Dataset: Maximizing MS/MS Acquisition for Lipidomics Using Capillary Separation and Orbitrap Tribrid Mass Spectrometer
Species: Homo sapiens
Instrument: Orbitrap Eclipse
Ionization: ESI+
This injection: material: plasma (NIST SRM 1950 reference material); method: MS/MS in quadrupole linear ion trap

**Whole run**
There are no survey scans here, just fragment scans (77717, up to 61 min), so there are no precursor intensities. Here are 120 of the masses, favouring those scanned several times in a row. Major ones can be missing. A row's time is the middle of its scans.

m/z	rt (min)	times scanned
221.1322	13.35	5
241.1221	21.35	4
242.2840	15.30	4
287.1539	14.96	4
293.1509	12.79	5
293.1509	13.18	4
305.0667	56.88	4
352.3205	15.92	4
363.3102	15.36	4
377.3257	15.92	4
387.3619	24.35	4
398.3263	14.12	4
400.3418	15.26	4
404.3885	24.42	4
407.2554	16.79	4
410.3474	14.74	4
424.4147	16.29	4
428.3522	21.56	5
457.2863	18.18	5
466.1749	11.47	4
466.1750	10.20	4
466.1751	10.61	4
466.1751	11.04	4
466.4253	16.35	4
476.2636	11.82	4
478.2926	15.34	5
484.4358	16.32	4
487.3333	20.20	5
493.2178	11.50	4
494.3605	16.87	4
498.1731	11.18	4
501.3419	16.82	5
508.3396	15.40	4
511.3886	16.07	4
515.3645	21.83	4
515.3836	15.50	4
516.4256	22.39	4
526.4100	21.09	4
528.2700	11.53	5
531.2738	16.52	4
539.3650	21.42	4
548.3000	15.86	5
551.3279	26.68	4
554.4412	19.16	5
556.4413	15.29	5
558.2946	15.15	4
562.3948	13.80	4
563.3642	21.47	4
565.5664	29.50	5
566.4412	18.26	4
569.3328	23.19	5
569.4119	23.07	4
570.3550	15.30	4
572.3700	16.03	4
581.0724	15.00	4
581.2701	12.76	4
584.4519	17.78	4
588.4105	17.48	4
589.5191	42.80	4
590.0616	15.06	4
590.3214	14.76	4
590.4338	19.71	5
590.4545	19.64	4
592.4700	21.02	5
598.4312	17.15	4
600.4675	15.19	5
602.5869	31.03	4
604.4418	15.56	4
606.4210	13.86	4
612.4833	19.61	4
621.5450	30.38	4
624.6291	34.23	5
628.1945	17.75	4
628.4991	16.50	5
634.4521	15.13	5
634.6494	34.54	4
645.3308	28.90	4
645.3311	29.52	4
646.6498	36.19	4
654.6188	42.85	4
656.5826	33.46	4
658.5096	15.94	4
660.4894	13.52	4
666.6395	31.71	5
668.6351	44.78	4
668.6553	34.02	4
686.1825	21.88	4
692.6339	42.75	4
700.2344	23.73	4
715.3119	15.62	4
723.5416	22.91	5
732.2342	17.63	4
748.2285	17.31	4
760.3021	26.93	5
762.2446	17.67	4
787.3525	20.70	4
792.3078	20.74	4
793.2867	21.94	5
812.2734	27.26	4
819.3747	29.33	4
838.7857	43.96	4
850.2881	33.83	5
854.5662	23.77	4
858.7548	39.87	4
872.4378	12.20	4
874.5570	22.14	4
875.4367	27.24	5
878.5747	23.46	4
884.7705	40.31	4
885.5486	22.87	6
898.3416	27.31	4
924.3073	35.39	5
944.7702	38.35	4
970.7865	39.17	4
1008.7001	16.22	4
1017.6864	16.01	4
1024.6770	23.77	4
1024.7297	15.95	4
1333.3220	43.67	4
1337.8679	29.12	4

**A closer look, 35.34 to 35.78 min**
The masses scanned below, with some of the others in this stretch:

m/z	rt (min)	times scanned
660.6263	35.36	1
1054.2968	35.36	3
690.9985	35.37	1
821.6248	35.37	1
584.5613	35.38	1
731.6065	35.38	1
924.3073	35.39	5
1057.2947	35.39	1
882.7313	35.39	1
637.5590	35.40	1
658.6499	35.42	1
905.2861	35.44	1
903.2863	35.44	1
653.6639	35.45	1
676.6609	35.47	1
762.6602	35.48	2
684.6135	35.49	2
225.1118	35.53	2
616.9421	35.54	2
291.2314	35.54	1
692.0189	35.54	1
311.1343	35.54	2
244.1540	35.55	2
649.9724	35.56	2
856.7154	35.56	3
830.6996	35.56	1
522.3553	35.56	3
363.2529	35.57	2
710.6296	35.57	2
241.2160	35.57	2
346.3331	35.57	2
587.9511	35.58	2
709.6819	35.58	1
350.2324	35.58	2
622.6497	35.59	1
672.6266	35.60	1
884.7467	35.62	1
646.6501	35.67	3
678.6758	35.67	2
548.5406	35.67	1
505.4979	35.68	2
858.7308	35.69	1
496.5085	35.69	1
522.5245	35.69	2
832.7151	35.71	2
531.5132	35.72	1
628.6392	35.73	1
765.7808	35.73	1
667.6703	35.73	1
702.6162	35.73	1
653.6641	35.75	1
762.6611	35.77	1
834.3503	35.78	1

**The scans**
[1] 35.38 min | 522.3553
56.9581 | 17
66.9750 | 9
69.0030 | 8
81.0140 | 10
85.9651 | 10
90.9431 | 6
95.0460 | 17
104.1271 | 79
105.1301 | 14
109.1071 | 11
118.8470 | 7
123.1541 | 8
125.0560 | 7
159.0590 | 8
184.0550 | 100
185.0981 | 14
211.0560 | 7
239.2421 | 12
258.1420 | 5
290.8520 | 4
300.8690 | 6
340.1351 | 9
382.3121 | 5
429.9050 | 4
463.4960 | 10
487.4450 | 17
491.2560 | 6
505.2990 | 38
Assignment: Ion formula C26H53NO7P+; adduct and structure open. A better scan would help confirm this. Much of the strong signal is not assigned to this ion.

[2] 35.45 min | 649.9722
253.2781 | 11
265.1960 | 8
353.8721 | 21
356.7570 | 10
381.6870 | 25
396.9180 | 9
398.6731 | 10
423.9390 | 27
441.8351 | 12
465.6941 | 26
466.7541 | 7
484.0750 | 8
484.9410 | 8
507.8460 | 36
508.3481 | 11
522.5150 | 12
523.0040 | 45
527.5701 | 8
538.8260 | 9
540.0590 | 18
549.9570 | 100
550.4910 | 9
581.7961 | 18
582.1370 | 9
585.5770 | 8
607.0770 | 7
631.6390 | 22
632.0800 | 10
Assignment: Reads as inorganic or metal-containing ion. (p = 0.65)

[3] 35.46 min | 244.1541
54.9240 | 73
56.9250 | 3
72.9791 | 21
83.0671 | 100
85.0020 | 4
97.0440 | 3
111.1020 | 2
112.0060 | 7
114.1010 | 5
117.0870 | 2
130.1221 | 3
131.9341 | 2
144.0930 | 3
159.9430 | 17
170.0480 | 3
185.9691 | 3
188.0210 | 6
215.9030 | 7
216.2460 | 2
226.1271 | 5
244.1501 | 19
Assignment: Best ion formula, uncertain: C12H22NO4+. A better scan would help confirm this. Much of the strong signal is not assigned to this ion.

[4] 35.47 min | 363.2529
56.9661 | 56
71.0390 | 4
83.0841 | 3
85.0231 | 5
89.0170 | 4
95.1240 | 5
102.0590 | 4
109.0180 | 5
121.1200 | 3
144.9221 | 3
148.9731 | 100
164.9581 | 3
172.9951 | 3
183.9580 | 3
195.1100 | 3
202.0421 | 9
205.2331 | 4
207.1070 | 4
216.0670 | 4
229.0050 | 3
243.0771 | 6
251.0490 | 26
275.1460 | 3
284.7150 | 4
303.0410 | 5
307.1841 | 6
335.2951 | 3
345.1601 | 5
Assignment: Best ion formula, uncertain: C22H35O4+. Much of the strong signal is not assigned to this ion.

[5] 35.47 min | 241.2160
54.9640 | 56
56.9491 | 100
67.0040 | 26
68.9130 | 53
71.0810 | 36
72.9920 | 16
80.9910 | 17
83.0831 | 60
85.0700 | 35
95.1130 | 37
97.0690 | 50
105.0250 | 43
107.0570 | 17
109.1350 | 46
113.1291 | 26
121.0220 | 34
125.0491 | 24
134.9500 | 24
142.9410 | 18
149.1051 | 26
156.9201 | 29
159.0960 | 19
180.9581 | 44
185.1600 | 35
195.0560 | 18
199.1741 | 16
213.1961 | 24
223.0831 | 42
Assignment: No confident match or formula.

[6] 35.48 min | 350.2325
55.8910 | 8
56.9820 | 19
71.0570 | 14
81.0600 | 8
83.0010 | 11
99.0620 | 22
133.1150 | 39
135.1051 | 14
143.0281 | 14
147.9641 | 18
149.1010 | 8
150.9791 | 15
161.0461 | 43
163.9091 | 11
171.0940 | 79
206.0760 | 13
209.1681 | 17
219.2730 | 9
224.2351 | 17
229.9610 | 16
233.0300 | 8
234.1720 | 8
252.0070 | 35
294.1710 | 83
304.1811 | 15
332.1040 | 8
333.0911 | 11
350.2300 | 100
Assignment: Best ion formula, uncertain: C20H32NO4+. A better scan would help confirm this. Much of the strong signal is not assigned to this ion.

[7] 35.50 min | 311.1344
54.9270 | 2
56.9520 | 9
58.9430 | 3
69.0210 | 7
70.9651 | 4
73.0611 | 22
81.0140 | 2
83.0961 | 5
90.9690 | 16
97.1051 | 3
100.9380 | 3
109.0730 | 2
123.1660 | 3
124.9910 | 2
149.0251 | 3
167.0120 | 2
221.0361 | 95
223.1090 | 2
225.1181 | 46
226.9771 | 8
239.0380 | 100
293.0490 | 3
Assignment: Reads as siloxane background ion. A better scan would help confirm this. (p = 0.93)

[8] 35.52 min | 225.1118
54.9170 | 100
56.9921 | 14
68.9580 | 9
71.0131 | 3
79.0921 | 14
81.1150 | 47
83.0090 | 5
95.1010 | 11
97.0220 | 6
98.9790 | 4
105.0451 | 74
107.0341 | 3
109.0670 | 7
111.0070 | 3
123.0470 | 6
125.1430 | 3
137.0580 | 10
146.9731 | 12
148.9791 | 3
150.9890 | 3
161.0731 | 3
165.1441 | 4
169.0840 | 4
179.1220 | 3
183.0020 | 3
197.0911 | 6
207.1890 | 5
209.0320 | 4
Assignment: Ion formula C12H17O4+; adduct and structure open. A better scan would help confirm this.

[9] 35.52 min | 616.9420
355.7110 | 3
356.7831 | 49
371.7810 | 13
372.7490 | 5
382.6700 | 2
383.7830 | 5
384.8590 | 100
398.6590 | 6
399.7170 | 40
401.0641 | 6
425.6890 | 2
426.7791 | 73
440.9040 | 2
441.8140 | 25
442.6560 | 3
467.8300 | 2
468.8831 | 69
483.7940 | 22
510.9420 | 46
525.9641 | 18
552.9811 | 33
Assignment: Reads as inorganic or metal-containing ion. (p = 0.65)

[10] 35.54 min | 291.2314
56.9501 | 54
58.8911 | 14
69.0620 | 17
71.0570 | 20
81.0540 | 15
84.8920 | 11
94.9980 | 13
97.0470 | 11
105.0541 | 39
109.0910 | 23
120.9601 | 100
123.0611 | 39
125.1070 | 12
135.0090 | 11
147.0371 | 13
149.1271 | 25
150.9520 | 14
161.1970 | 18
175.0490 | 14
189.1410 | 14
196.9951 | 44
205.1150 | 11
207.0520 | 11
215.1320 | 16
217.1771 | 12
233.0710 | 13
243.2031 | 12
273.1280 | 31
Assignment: No confident match or formula.

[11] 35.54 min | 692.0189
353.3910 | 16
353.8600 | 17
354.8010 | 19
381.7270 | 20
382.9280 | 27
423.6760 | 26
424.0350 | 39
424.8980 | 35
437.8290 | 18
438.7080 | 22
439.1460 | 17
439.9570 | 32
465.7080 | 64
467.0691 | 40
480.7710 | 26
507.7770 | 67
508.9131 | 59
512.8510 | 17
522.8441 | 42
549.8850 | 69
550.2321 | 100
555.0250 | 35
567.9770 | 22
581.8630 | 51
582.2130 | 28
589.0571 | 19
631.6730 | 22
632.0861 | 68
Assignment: Reads as inorganic or metal-containing ion. (p = 0.65)

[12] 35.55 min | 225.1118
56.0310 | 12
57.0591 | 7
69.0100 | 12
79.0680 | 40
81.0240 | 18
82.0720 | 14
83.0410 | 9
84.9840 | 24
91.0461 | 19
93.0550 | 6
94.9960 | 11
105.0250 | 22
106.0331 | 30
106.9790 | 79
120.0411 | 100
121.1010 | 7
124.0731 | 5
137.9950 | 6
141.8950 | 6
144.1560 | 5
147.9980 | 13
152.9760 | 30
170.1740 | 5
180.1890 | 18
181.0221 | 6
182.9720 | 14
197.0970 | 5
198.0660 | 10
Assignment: Ion formula C12H17O4+; adduct and structure open. A better scan would help confirm this. Much of the strong signal is not assigned to this ion.

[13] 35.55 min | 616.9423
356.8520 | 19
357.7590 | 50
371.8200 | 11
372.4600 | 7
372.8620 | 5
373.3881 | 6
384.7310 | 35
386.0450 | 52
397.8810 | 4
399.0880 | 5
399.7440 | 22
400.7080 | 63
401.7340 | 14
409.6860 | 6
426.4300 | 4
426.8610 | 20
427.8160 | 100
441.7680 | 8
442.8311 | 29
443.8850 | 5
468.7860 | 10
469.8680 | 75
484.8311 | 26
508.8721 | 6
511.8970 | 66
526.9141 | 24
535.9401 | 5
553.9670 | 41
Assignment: Reads as inorganic or metal-containing ion. (p = 0.65)

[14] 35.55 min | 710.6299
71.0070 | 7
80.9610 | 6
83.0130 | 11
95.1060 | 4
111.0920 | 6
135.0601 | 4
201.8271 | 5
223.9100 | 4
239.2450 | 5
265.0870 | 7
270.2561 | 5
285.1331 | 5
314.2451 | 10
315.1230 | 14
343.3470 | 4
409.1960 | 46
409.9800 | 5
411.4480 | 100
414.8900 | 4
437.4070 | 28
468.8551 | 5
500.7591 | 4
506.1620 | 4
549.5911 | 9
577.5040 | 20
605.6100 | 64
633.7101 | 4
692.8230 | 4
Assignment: Best ion formula, uncertain: C43H84NO6+. A better scan would help confirm this.

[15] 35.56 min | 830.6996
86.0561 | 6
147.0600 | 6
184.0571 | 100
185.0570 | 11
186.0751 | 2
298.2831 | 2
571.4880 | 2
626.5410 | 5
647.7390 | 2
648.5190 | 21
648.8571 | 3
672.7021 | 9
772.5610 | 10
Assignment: Assigned product ions: 672.7021 C46H90NO+, 185.0570 C5H14O5P+. Best ion formula, uncertain: C48H97NO7P+.

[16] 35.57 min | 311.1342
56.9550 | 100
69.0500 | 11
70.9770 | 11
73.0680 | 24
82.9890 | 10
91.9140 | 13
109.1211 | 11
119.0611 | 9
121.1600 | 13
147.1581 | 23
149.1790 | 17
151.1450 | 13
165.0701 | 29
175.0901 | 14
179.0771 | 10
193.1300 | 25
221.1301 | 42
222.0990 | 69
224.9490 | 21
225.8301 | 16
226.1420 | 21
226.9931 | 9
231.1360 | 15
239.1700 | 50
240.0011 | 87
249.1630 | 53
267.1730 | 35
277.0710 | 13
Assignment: Reads as siloxane background ion. A better scan would help confirm this. (p = 0.93)

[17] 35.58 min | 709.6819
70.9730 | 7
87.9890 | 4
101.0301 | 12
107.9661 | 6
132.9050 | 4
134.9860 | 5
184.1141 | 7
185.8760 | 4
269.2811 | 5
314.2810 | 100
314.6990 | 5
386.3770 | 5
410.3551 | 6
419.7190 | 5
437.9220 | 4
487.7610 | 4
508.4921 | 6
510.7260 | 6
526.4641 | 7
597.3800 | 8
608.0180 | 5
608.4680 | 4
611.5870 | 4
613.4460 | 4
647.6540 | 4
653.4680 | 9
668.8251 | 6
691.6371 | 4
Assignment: Best ion formula, uncertain: C44H89N2O4+. (p = 0.54)

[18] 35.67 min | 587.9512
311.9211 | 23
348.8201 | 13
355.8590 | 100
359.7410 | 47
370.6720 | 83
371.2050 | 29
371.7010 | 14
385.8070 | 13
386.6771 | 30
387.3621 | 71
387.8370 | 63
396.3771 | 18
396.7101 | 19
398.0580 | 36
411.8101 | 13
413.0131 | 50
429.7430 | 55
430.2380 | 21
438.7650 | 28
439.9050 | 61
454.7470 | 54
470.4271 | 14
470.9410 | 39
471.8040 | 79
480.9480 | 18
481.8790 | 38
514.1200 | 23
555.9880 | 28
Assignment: Reads as inorganic or metal-containing ion. (p = 0.65)

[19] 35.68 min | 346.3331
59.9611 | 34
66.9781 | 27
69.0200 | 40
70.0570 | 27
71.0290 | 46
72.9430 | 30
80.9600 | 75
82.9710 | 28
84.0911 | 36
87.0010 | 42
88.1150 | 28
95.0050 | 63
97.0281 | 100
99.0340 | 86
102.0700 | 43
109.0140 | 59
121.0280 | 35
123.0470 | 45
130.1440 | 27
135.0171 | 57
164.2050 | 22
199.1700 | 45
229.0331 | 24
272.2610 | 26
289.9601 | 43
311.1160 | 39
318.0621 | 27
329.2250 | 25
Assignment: No annotation.

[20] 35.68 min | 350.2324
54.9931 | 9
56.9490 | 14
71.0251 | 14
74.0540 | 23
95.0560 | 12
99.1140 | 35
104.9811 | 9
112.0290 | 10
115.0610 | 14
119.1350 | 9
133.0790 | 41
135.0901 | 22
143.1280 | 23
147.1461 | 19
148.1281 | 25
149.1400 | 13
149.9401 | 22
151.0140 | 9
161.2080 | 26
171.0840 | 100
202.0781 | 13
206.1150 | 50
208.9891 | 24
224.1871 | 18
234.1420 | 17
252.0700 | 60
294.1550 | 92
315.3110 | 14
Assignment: Best ion formula, uncertain: C20H32NO4+. Much of the strong signal is not assigned to this ion.

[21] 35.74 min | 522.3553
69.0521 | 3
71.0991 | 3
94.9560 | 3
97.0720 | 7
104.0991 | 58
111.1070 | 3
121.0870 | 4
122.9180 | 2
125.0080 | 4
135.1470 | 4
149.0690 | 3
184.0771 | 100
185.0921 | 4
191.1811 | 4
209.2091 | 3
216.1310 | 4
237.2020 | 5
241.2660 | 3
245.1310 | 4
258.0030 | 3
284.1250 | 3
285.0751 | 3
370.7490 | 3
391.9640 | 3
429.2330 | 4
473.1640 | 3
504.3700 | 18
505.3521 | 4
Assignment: Best ion formula, uncertain: C26H53NO7P+.

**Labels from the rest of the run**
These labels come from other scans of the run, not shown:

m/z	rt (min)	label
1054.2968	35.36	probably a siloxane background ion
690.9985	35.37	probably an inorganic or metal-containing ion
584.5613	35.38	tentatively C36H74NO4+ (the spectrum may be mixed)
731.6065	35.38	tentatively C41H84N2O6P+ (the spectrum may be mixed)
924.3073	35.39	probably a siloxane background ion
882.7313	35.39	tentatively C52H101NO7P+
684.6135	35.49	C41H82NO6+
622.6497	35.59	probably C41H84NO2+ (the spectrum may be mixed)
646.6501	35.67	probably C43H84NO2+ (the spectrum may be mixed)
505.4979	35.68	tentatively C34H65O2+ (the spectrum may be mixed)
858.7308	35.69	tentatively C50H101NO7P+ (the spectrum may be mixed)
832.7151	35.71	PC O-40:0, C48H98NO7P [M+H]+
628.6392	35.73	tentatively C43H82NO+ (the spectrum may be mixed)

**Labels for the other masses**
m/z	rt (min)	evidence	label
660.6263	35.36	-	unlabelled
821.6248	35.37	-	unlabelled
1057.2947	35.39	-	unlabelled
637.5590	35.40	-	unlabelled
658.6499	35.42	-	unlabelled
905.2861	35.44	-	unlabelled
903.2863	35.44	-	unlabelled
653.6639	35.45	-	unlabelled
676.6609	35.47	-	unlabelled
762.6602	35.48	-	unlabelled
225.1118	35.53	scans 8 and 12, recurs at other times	probably C12H17O4+ (perhaps background, or a peak's tail)
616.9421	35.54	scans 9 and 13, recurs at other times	probably an inorganic or metal-containing ion (perhaps background, or a peak's tail)
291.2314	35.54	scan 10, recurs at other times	unlabelled (perhaps background, or a peak's tail)
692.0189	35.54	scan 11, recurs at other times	probably an inorganic or metal-containing ion (perhaps background, or a peak's tail)
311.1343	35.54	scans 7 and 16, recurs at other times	probably a siloxane background ion (perhaps background, or a peak's tail)
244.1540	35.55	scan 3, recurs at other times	tentatively C12H22NO4+ (the spectrum may be mixed) (perhaps background, or a peak's tail)
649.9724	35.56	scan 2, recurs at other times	probably an inorganic or metal-containing ion (perhaps background, or a peak's tail)
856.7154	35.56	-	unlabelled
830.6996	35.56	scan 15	tentatively C48H97NO7P+
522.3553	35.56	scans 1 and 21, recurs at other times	probably C26H53NO7P+ (the spectrum may be mixed) (perhaps background, or a peak's tail)
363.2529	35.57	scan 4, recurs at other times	tentatively C22H35O4+ (the spectrum may be mixed) (perhaps background, or a peak's tail)
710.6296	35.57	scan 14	tentatively C43H84NO6+
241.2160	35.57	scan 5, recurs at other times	unlabelled (perhaps background, or a peak's tail)
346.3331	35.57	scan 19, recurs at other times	unlabelled (perhaps background, or a peak's tail)
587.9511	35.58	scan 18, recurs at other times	probably an inorganic or metal-containing ion (perhaps background, or a peak's tail)
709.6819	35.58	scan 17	tentatively C44H89N2O4+
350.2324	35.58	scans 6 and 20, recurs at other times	tentatively C20H32NO4+ (the spectrum may be mixed) (perhaps background, or a peak's tail)
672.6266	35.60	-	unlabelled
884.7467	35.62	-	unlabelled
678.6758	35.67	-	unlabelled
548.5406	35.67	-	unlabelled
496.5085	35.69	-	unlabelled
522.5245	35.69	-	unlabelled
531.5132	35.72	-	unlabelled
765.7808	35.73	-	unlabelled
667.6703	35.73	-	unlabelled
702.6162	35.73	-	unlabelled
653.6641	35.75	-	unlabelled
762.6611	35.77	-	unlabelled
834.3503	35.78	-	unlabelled